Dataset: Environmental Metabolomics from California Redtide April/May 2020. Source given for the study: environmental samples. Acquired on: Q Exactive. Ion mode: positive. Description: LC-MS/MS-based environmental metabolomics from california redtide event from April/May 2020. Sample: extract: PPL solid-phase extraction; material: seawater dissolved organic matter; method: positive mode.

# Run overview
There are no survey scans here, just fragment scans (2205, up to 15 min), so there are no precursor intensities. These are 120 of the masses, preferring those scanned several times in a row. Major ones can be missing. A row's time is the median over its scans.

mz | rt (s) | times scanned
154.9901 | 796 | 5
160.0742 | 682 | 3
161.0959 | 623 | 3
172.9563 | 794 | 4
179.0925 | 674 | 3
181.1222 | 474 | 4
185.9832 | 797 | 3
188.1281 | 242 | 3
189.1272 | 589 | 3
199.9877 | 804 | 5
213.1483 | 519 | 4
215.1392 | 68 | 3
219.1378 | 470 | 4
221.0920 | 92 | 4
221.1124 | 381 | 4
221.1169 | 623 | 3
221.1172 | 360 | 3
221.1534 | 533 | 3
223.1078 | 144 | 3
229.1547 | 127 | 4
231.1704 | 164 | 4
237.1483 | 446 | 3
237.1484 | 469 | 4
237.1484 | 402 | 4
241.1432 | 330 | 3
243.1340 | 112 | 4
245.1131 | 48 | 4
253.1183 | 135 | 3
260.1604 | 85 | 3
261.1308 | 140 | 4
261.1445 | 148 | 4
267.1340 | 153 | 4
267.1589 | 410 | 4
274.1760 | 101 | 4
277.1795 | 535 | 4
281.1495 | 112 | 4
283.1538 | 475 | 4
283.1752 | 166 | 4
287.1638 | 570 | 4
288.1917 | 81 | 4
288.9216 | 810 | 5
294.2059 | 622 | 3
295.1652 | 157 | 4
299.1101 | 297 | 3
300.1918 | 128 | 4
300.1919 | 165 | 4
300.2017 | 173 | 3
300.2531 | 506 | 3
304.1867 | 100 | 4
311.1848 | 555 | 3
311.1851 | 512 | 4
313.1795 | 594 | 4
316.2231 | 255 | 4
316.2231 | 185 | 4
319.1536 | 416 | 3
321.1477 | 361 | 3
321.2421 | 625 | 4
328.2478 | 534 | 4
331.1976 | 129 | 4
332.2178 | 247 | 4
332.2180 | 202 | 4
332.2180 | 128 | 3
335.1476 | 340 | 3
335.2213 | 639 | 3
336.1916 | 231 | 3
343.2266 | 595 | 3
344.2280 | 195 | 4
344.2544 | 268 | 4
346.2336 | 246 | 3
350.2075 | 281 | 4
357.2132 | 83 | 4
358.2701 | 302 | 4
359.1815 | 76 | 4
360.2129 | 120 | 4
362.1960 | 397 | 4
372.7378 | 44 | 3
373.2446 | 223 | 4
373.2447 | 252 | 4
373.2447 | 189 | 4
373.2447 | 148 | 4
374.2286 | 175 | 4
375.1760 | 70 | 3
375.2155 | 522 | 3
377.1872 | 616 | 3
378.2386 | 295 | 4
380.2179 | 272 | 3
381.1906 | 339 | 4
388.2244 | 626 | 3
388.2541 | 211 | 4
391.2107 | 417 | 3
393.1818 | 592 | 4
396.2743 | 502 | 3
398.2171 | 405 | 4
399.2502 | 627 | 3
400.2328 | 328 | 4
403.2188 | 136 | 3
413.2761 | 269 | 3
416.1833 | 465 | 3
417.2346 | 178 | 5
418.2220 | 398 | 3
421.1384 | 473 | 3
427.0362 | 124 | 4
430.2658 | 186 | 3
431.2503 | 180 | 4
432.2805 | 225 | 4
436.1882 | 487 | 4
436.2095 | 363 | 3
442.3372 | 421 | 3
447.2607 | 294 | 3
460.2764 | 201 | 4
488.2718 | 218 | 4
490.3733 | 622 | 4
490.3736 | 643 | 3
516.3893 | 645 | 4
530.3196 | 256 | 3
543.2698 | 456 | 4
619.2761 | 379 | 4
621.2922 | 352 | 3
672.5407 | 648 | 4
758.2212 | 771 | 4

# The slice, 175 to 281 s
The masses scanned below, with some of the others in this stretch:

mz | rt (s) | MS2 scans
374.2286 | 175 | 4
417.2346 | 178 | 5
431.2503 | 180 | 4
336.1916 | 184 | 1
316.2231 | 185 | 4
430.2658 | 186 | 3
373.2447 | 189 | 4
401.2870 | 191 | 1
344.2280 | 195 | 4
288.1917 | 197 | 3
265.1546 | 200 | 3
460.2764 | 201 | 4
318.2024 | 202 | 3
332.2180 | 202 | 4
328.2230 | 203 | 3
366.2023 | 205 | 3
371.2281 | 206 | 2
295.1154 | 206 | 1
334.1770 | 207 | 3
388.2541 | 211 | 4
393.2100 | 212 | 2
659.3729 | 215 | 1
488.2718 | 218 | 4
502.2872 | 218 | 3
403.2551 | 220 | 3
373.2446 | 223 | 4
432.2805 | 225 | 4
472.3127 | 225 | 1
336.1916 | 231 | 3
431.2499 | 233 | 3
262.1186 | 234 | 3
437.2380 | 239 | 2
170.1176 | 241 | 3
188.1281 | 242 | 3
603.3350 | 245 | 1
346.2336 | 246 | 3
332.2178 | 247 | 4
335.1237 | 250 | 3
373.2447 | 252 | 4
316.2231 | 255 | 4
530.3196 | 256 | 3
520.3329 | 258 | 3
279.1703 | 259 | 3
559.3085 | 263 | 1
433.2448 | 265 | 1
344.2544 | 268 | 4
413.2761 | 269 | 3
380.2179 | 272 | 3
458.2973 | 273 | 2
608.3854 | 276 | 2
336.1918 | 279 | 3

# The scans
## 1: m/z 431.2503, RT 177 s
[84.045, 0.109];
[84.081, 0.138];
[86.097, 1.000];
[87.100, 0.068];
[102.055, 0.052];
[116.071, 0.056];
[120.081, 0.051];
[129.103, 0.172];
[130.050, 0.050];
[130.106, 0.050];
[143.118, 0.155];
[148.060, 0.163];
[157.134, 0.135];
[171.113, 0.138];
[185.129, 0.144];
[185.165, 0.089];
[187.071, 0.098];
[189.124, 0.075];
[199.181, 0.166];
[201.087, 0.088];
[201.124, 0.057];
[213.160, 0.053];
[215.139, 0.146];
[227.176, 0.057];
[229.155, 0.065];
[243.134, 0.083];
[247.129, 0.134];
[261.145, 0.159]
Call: Likely formula C19H34N4O7 ([M+H]+, ion C19H35N4O7+). (p = 0.81).
Peak assignments:
  261.145 C11H21N2O5+ (loss of C8H14N2O2)
  247.129 C10H19N2O5+ (loss of C9H16N2O2)
  243.134 C11H19N2O4+ (loss of C8H16N2O3)
  229.155 C11H21N2O3+
  227.176 C12H23N2O2+
  215.139 C10H19N2O3+
  213.160 C11H21N2O2+
  201.124 C9H17N2O3+
  201.087 C8H13N2O4+
  199.181 C11H23N2O+
  189.124 C8H17N2O3+
  187.071 C7H11N2O4+
  185.165 C10H21N2O+
  185.129 C9H17N2O2+
  171.113 C8H15N2O2+
  157.134 C8H17N2O+
  148.060 C5H10NO4+
  143.118 C7H15N2O+
  130.050 C5H8NO3+
  129.103 C6H13N2O+
  120.081 C8H10N+
  116.071 C5H10NO2+
  102.055 C4H8NO2+
  86.097 C5H12N+
  84.081 C5H10N+
  84.045 C4H6NO+

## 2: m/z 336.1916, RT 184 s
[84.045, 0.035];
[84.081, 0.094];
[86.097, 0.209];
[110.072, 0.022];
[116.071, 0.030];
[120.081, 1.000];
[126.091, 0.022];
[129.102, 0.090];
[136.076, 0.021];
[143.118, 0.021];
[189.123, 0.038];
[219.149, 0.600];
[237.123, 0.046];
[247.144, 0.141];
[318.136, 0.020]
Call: Tentatively Ala-Val-Phe, CC(N)C(=O)NC(C(=O)NC(Cc1ccccc1)C(=O)O)C(C)C or a related isomer (C17H25N3O4, [M+H]+). (p = 0.51).
Peak assignments:
  247.144 C14H19N2O2+ (loss of C3H7NO2)
  237.123 C12H17N2O3+ (loss of C5H9NO)
  219.149 C13H19N2O+ (loss of C4H7NO3)
  129.102 C6H13N2O+
  120.081 C8H10N+
  86.097 C5H12N+
  84.081 C5H10N+

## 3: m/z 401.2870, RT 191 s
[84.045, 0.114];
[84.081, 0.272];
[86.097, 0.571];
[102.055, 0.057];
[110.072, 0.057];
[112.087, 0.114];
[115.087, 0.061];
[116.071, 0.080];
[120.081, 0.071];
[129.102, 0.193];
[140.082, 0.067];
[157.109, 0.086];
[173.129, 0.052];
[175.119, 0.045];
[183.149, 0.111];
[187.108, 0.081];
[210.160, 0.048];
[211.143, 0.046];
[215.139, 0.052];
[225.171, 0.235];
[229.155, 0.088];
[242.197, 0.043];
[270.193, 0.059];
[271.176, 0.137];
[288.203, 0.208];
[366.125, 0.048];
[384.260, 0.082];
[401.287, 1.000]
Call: Likely isoleucylleucylarginine, CCC(C)C(N)C(=O)NC(CC(C)C)C(=O)NC(CCCN=C(N)N)C(=O)O or a close isomer (C18H36N6O4, [M+H]+). (p = 0.83). Class: Polypeptides.
Peak assignments:
  401.287 C18H37N6O4+ (precursor)
  384.260 C18H34N5O4+ (loss of NH3)
  288.203 C12H26N5O3+ (loss of C6H11NO)
  271.176 C12H23N4O3+ (loss of C6H14N2O)
  270.193 C12H24N5O2+ (loss of C6H13NO2)
  229.155 C11H21N2O3+ (loss of C7H16N4O)
  225.171 C11H21N4O+ (loss of C7H16N2O3)
  215.139 C10H19N2O3+ (loss of C8H18N4O)
  210.160 C11H20N3O+ (loss of C7H17N3O3)
  187.108 C8H15N2O3+
  183.149 C10H19N2O+
  175.119 C6H15N4O2+
  173.129 C8H17N2O2+
  157.109 C6H13N4O+
  140.082 C6H10N3O+
  129.102 C6H13N2O+
  120.081 C8H10N+
  116.071 C5H10NO2+
  115.087 C5H11N2O+
  112.087 C5H10N3+
  110.072 C5H8N3+
  102.055 C4H8NO2+
  86.097 C5H12N+
  84.081 C5H10N+
  84.045 C4H6NO+

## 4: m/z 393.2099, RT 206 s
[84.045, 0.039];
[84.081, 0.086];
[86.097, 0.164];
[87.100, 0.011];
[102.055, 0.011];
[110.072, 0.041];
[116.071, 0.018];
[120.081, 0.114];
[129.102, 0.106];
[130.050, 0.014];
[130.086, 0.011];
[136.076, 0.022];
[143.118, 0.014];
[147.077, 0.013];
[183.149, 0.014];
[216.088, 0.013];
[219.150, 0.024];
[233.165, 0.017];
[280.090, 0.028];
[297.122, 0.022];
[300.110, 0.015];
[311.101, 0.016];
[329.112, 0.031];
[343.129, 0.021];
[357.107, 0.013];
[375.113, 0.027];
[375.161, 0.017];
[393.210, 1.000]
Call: Tentative composition C17H30N4NaO5+. This ion alone may not settle the call. (p = 0.70).
Peak assignments:
  393.210 C17H30N4NaO5+ (precursor)
  280.090 C10H15N3NaO5+ (loss of C7H15N)
  233.165 C14H21N2O+ (loss of C3H9N2NaO4)
  219.150 C13H19N2O+ (loss of C4H11N2NaO4)
  183.149 C10H19N2O+
  147.077 C5H11N2O3+
  143.118 C7H15N2O+
  136.076 C8H10NO+
  130.086 C6H12NO2+
  130.050 C5H8NO3+
  129.102 C6H13N2O+
  120.081 C8H10N+
  116.071 C5H10NO2+
  110.072 C5H8N3+
  102.055 C4H8NO2+
  86.097 C5H12N+
  84.081 C5H10N+
  84.045 C4H6NO+

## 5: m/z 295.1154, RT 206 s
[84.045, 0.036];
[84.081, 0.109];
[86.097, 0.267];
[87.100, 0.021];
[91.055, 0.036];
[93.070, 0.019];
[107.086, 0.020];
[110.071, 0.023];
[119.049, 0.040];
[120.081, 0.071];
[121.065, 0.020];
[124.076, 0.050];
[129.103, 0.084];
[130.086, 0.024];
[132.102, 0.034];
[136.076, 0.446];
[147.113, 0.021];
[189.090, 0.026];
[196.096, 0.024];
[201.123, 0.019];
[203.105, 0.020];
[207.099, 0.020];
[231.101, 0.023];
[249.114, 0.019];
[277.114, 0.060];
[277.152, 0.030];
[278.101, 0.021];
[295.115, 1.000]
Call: Low-mass fragments fit 136.076 C8H10NO+, 132.102 C6H14NO2+, 130.086 C6H12NO2+, 129.103 C6H13N2O+, 124.076 C7H10NO+, 120.081 C8H10N+, 110.071 C5H8N3+, 91.055 C7H7+, 86.097 C5H12N+, 84.081 C5H10N+, 84.045 C4H6NO+. Commonly read as 136.076 (tyrosine immonium), 120.081 (phenylalanine immonium), 86.097 (leucine or isoleucine immonium), though other structures fit. Formula: undetermined. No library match.

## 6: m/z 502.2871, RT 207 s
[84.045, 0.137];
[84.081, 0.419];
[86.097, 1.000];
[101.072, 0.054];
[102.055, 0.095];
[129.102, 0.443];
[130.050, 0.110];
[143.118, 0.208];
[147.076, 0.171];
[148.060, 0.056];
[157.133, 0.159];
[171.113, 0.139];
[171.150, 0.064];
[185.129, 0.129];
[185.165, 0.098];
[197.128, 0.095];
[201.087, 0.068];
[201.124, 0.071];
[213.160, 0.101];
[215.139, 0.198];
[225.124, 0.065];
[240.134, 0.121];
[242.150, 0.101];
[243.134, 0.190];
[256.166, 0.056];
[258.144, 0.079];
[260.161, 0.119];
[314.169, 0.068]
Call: Likely formula C22H39N5O8 ([M+H]+, ion C22H40N5O8+). (p = 0.84).
Peak assignments:
  260.161 C11H22N3O4+
  258.144 C11H20N3O4+
  256.166 C12H22N3O3+
  243.134 C11H19N2O4+
  242.150 C11H20N3O3+
  240.134 C11H18N3O3+
  225.124 C11H17N2O3+
  215.139 C10H19N2O3+
  213.160 C11H21N2O2+
  201.124 C9H17N2O3+
  201.087 C8H13N2O4+
  197.128 C10H17N2O2+
  185.165 C10H21N2O+
  185.129 C9H17N2O2+
  171.150 C9H19N2O+
  171.113 C8H15N2O2+
  157.133 C8H17N2O+
  148.060 C5H10NO4+
  147.076 C5H11N2O3+
  143.118 C7H15N2O+
  130.050 C5H8NO3+
  129.102 C6H13N2O+
  102.055 C4H8NO2+
  101.072 C4H9N2O+
  86.097 C5H12N+
  84.081 C5H10N+
  84.045 C4H6NO+

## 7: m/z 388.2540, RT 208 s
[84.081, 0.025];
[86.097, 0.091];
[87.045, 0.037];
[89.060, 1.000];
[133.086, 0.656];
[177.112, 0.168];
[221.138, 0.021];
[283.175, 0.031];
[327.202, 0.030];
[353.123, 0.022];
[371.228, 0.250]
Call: [M+NH4]+ of C16H34O9; best candidate, uncertain: Octaethylene glycol, OCCOCCOCCOCCOCCOCCOCCOCCO. (p = 0.55). Class: Organooxygen compounds.
Peak assignments:
  371.228 C16H35O9+ (loss of NH3)
  177.112 C8H17O4+
  133.086 C6H13O3+
  89.060 C4H9O2+
Ranked candidates for C16H34O9 [M+NH4]+:
  Octaethylene glycol, OCCOCCOCCOCCOCCOCCOCCOCCO 55%
  other 45%

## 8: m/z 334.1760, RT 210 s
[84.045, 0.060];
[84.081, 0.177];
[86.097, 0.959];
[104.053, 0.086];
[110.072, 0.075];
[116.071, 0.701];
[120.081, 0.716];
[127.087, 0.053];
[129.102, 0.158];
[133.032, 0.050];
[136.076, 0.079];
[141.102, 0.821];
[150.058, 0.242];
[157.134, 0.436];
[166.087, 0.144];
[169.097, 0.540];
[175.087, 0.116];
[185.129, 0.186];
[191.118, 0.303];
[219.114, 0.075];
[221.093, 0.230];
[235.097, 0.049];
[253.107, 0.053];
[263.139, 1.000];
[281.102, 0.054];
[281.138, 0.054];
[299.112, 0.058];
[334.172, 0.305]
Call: Tentative composition C17H24N3O4+. A better scan would help confirm this. (p = 0.73).
Peak assignments:
  263.139 C14H19N2O3+ (loss of C3H5NO)
  235.097 C13H15O4+ (loss of C4H9N3)
  221.093 C11H13N2O3+ (loss of C6H11NO)
  219.114 C12H15N2O2+ (loss of C5H9NO2)
  191.118 C11H15N2O+ (loss of C6H9NO3)
  185.129 C9H17N2O2+ (loss of C8H7NO2)
  175.087 C10H11N2O+ (loss of C7H13NO3)
  169.097 C8H13N2O2+ (loss of C9H11NO2)
  166.087 C9H12NO2+ (loss of C8H12N2O2)
  157.134 C8H17N2O+ (loss of C9H7NO3)
  141.102 C7H13N2O+ (loss of C10H11NO3)
  136.076 C8H10NO+ (loss of C9H14N2O3)
  129.102 C6H13N2O+
  127.087 C6H11N2O+
  120.081 C8H10N+
  116.071 C5H10NO2+
  110.072 C5H8N3+
  86.097 C5H12N+
  84.081 C5H10N+
  84.045 C4H6NO+
Ranked candidates for C17H23N3O4 [M+H]+:
  Ala-Phe-Pro, CC(N)C(=O)NC(Cc1ccccc1)C(=O)N1CCCC1C(=O)O 24%
  other 76%

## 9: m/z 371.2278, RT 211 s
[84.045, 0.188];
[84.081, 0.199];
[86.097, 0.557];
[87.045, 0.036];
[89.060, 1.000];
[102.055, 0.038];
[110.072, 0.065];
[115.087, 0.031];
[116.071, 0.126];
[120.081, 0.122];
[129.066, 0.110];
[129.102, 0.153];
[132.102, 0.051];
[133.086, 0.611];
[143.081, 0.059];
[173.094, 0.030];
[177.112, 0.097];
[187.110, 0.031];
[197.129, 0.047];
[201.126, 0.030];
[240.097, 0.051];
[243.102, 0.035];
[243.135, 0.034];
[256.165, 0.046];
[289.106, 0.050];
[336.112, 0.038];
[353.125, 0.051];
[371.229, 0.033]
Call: Appears at about the same time as scan 7, and together they fit one molecule, C16H34O9, as [M+NH4]+ there and [M+H]+ here. From this scan alone: Tentative composition C17H31N4O5+. A better scan would help confirm this. (p = 0.68).
Peak assignments:
  371.229 C17H31N4O5+ (precursor)
  256.165 C12H22N3O3+ (loss of C5H9NO2)
  197.129 C10H17N2O2+ (loss of C7H14N2O3)
  143.081 C6H11N2O2+
  132.102 C6H14NO2+
  129.102 C6H13N2O+
  129.066 C5H9N2O2+
  120.081 C8H10N+
  116.071 C5H10NO2+
  110.072 C5H8N3+
  86.097 C5H12N+
  84.081 C5H10N+
  84.045 C4H6NO+

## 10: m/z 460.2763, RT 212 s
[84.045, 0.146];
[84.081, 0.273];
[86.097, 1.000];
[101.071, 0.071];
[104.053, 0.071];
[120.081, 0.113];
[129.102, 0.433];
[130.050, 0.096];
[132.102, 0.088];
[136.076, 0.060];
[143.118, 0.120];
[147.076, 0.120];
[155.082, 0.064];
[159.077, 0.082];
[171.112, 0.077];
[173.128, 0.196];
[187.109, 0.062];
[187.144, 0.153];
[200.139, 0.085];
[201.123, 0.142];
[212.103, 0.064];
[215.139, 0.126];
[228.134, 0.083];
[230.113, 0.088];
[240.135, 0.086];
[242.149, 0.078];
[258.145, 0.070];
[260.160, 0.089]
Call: Likely formula C20H37N5O7 ([M+H]+, ion C20H38N5O7+). (p = 0.84).
Peak assignments:
  258.145 C11H20N3O4+
  240.135 C11H18N3O3+
  230.113 C9H16N3O4+
  228.134 C10H18N3O3+
  215.139 C10H19N2O3+
  212.103 C9H14N3O3+
  201.123 C9H17N2O3+
  200.139 C9H18N3O2+
  187.144 C9H19N2O2+
  187.109 C8H15N2O3+
  173.128 C8H17N2O2+
  171.112 C8H15N2O2+
  159.077 C6H11N2O3+
  155.082 C7H11N2O2+
  147.076 C5H11N2O3+
  143.118 C7H15N2O+
  136.076 C8H10NO+
  132.102 C6H14NO2+
  130.050 C5H8NO3+
  129.102 C6H13N2O+
  120.081 C8H10N+
  101.071 C4H9N2O+
  86.097 C5H12N+
  84.081 C5H10N+
  84.045 C4H6NO+

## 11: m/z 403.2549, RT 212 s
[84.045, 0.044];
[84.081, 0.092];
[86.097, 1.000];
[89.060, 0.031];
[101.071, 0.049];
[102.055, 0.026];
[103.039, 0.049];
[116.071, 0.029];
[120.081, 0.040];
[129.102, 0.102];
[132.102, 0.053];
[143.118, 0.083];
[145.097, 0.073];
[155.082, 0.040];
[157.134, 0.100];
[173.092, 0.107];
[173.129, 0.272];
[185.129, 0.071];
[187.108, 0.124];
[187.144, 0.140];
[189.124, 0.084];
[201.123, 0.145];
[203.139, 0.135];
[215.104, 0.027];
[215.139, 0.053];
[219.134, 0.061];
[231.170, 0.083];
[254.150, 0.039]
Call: Likely formula C18H34N4O6 ([M+H]+, ion C18H35N4O6+). A better scan would help confirm this. (p = 0.92).
Peak assignments:
  231.170 C11H23N2O3+ (loss of C7H12N2O3)
  219.134 C9H19N2O4+ (loss of C9H16N2O2)
  215.139 C10H19N2O3+ (loss of C8H16N2O3)
  203.139 C9H19N2O3+
  201.123 C9H17N2O3+
  189.124 C8H17N2O3+
  187.144 C9H19N2O2+
  187.108 C8H15N2O3+
  185.129 C9H17N2O2+
  173.129 C8H17N2O2+
  173.092 C7H13N2O3+
  157.134 C8H17N2O+
  145.097 C6H13N2O2+
  143.118 C7H15N2O+
  132.102 C6H14NO2+
  129.102 C6H13N2O+
  103.039 C4H7O3+
  101.071 C4H9N2O+
  86.097 C5H12N+
  84.081 C5H10N+
  84.045 C4H6NO+

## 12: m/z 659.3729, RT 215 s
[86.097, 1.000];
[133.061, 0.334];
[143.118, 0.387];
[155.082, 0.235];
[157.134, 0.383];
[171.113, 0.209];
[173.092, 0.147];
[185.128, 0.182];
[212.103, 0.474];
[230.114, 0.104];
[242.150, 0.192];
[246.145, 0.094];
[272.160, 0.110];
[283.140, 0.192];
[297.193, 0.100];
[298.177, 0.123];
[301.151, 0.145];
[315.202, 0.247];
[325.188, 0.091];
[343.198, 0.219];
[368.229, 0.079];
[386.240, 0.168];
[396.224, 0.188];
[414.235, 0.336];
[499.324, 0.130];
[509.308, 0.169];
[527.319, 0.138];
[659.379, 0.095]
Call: Tentative composition C28H51N8O10+. (p = 0.59).
Peak assignments:
  659.379 C28H51N8O10+ (precursor)
  527.319 C24H43N6O7+ (loss of C4H8N2O3)
  301.151 C12H21N4O5+
  297.193 C14H25N4O3+
  272.160 C12H22N3O4+
  246.145 C10H20N3O4+
  242.150 C11H20N3O3+
  230.114 C9H16N3O4+
  212.103 C9H14N3O3+
  185.128 C9H17N2O2+
  173.092 C7H13N2O3+
  171.113 C8H15N2O2+
  157.134 C8H17N2O+
  155.082 C7H11N2O2+
  143.118 C7H15N2O+
  133.061 C4H9N2O3+
  86.097 C5H12N+

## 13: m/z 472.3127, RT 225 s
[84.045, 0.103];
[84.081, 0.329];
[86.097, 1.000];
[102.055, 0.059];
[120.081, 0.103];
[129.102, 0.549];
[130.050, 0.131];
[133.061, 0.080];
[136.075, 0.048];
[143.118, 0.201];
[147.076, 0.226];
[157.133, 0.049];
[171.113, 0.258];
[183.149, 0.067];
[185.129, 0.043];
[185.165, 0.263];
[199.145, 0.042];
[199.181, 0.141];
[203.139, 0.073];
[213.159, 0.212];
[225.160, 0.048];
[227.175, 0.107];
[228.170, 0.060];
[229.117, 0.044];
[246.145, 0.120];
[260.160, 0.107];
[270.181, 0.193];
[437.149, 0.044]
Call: Likely formula C22H41N5O6 ([M+H]+, ion C22H42N5O6+). (p = 0.88).
Peak assignments:
  270.181 C13H24N3O3+
  260.160 C11H22N3O4+
  246.145 C10H20N3O4+
  228.170 C11H22N3O2+
  227.175 C12H23N2O2+
  225.160 C12H21N2O2+
  213.159 C11H21N2O2+
  203.139 C9H19N2O3+
  199.181 C11H23N2O+
  199.145 C10H19N2O2+
  185.165 C10H21N2O+
  185.129 C9H17N2O2+
  183.149 C10H19N2O+
  171.113 C8H15N2O2+
  157.133 C8H17N2O+
  147.076 C5H11N2O3+
  143.118 C7H15N2O+
  136.075 C8H10NO+
  133.061 C4H9N2O3+
  130.050 C5H8NO3+
  129.102 C6H13N2O+
  120.081 C8H10N+
  102.055 C4H8NO2+
  86.097 C5H12N+
  84.081 C5H10N+
  84.045 C4H6NO+

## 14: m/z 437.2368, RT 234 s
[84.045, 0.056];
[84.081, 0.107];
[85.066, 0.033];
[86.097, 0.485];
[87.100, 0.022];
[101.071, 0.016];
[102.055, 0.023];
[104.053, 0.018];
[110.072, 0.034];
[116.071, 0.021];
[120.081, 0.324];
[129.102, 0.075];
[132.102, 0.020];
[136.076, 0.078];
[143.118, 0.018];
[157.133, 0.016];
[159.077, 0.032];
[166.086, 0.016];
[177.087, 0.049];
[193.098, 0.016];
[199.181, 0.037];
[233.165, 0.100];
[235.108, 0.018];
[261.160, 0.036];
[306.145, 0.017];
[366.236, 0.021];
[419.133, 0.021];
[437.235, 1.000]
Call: Low-mass fragments fit 159.077 C6H11N2O3+, 136.076 C8H10NO+, 129.102 C6H13N2O+, 120.081 C8H10N+, 110.072 C5H8N3+, 86.097 C5H12N+, 85.066 C5H9O+, 84.081 C5H10N+, 84.045 C4H6NO+. Commonly read as 136.076 (tyrosine immonium), 120.081 (phenylalanine immonium), 86.097 (leucine or isoleucine immonium), though other structures fit. Formula: undetermined. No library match.

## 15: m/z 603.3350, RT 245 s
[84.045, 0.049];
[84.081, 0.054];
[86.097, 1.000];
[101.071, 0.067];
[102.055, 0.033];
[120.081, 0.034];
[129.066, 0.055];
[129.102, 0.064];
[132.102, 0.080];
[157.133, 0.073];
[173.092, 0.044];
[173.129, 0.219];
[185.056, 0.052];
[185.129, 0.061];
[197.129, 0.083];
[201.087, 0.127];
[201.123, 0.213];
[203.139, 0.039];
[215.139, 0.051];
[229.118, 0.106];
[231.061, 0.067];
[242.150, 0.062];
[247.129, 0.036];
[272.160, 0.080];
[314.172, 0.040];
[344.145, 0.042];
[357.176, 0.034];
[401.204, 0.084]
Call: Tentative composition C26H47N6O10+. (p = 0.59).
Peak assignments:
  401.204 C17H29N4O7+
  314.172 C14H24N3O5+
  272.160 C12H22N3O4+
  242.150 C11H20N3O3+
  231.061 C8H11N2O6+
  229.118 C10H17N2O4+
  215.139 C10H19N2O3+
  201.123 C9H17N2O3+
  201.087 C8H13N2O4+
  197.129 C10H17N2O2+
  185.129 C9H17N2O2+
  185.056 C7H9N2O4+
  173.129 C8H17N2O2+
  173.092 C7H13N2O3+
  157.133 C8H17N2O+
  132.102 C6H14NO2+
  129.102 C6H13N2O+
  129.066 C5H9N2O2+
  101.071 C4H9N2O+
  86.097 C5H12N+
  84.081 C5H10N+
  84.045 C4H6NO+

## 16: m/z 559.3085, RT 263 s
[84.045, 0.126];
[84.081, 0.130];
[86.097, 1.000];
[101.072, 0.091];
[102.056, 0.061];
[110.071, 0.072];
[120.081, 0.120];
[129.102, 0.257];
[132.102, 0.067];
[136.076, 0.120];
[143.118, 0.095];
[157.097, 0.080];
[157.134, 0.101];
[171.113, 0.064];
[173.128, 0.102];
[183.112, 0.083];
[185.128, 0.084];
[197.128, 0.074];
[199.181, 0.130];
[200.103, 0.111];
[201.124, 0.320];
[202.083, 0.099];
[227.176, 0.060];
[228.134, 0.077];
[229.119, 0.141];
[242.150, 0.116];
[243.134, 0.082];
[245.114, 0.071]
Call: Low-mass fragments fit 171.113 C8H15N2O2+, 157.134 C8H17N2O+, 157.097 C7H13N2O2+, 143.118 C7H15N2O+, 136.076 C8H10NO+, 132.102 C6H14NO2+, 129.102 C6H13N2O+, 120.081 C8H10N+, 110.071 C5H8N3+, 102.056 C4H8NO2+, 101.072 C4H9N2O+, 86.097 C5H12N+, 84.081 C5H10N+, 84.045 C4H6NO+. Commonly read as 86.097 (leucine or isoleucine immonium), though other structures fit. Candidate ion formulas, none certain: C24H43N6O9+, score 0.17. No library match.

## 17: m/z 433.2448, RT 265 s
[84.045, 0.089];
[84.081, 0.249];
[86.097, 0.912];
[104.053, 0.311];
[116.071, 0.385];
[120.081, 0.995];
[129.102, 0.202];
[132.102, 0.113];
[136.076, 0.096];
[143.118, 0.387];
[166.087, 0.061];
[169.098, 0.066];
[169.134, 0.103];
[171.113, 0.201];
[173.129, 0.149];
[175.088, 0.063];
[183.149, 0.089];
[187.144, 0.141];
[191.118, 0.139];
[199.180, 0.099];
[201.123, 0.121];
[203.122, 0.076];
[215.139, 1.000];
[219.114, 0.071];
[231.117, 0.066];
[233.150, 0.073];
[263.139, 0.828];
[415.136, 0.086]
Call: Low-mass fragments fit 173.129 C8H17N2O2+, 171.113 C8H15N2O2+, 169.134 C9H17N2O+, 169.098 C8H13N2O2+, 143.118 C7H15N2O+, 136.076 C8H10NO+, 132.102 C6H14NO2+, 129.102 C6H13N2O+, 120.081 C8H10N+, 116.071 C5H10NO2+, 86.097 C5H12N+, 84.081 C5H10N+, 84.045 C4H6NO+. Commonly read as 120.081 (phenylalanine immonium), 86.097 (leucine or isoleucine immonium), 84.081 (lysine or pipecolate immonium), though other structures fit. Candidate ion formulas, none certain: C22H33N4O5+, score 0.10. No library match.

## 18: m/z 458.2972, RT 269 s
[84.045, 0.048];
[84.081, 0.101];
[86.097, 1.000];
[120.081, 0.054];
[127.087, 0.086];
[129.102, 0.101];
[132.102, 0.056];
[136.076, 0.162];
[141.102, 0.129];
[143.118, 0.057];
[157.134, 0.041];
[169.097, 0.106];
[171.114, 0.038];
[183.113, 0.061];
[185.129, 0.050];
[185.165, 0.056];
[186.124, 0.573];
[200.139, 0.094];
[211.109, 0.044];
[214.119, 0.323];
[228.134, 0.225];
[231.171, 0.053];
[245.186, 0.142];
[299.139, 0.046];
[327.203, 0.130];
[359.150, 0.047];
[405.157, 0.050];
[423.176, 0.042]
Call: Likely formula C21H39N5O6 ([M+H]+, ion C21H40N5O6+). (p = 0.97).
Peak assignments:
  327.203 C15H27N4O4+ (loss of C6H13NO2)
  245.186 C12H25N2O3+
  231.171 C11H23N2O3+
  228.134 C10H18N3O3+
  214.119 C9H16N3O3+
  211.109 C10H15N2O3+
  200.139 C9H18N3O2+
  186.124 C8H16N3O2+
  185.165 C10H21N2O+
  185.129 C9H17N2O2+
  183.113 C9H15N2O2+
  169.097 C8H13N2O2+
  157.134 C8H17N2O+
  143.118 C7H15N2O+
  141.102 C7H13N2O+
  136.076 C8H10NO+
  132.102 C6H14NO2+
  129.102 C6H13N2O+
  127.087 C6H11N2O+
  120.081 C8H10N+
  86.097 C5H12N+
  84.081 C5H10N+
  84.045 C4H6NO+

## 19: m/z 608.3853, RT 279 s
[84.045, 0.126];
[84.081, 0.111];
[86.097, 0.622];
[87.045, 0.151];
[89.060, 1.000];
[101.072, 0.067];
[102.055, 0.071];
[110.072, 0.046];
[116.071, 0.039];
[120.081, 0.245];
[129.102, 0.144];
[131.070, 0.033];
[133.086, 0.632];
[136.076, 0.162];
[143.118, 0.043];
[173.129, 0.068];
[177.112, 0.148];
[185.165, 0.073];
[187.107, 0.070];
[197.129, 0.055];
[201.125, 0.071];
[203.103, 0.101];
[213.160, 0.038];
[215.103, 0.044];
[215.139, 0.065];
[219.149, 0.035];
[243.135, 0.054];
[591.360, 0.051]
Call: Composition C26H58NO14+; not identified further. (p = 0.99). Class: Organooxygen compounds.
Peak assignments:
  591.360 C26H55O14+ (loss of NH3)
  177.112 C8H17O4+
  133.086 C6H13O3+
  89.060 C4H9O2+
  87.045 C4H7O2+

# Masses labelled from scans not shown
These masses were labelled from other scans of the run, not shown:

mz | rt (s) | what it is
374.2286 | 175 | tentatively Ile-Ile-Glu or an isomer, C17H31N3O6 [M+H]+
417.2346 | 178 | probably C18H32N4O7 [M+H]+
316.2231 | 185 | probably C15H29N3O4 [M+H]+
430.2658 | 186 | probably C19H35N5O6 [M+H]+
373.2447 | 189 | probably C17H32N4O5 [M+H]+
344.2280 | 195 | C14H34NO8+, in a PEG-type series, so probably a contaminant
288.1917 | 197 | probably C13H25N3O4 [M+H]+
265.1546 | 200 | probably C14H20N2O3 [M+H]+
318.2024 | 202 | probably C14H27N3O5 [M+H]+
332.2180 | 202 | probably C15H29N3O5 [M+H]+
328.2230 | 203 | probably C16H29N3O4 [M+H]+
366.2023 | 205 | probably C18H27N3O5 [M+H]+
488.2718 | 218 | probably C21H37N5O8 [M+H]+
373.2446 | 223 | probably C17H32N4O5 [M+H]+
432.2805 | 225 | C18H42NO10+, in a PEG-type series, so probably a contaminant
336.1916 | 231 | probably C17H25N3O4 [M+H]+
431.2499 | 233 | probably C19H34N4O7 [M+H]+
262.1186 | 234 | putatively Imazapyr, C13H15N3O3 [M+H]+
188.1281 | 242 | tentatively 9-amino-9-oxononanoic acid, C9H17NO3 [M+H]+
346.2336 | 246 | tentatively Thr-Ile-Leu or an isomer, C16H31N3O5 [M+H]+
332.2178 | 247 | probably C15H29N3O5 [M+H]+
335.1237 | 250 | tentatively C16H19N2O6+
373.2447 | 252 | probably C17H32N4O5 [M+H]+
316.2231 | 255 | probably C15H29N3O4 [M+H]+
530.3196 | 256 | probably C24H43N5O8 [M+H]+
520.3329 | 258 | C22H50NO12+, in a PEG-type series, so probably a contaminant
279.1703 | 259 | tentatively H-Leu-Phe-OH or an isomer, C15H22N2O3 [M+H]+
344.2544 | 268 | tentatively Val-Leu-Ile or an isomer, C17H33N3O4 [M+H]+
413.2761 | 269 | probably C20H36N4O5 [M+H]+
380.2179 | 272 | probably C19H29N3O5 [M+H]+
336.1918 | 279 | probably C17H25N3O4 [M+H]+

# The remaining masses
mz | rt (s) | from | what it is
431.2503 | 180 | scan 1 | probably C19H34N4O7 [M+H]+
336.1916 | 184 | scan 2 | tentatively Ala-Val-Phe or an isomer, C17H25N3O4 [M+H]+
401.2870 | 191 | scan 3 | likely isoleucylleucylarginine or an isomer, C18H36N6O4 [M+H]+
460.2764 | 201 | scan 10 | probably C20H37N5O7 [M+H]+
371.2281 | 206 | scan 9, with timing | tentatively C17H31N4O5+, though it may just be [M+H]+ of the molecule that gives 388.2541 (tentatively Octaethylene glycol), usually a lab contaminant
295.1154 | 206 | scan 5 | no label
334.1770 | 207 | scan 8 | tentatively C17H24N3O4+
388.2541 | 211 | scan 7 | tentatively Octaethylene glycol, C16H34O9 [M+NH4]+, usually a lab contaminant
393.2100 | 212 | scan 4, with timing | tentatively C17H30N4NaO5+, though it may just be [M+Na]+ of the molecule that gives 388.2541 (tentatively Octaethylene glycol), usually a lab contaminant
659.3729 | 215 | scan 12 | tentatively C28H51N8O10+
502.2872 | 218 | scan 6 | probably C22H39N5O8 [M+H]+
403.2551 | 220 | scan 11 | probably C18H34N4O6 [M+H]+
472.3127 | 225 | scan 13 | probably C22H41N5O6 [M+H]+
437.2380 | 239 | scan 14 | no label
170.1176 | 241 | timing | probably [M+H-H2O]+ of the molecule that gives 188.1281 (tentatively 9-amino-9-oxononanoic acid)
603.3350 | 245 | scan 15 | tentatively C26H47N6O10+
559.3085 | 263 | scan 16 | no label
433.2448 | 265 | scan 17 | no label
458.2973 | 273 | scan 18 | probably C21H39N5O6 [M+H]+
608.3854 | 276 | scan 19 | C26H58NO14+, in a PEG-type series, so probably a contaminant

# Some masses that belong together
- At 242 s, 2 masses probably come from one molecule, tentatively 9-amino-9-oxononanoic acid (C9H17NO3): 188.1281 [M+H]+ and 170.1176 [M+H-H2O]+.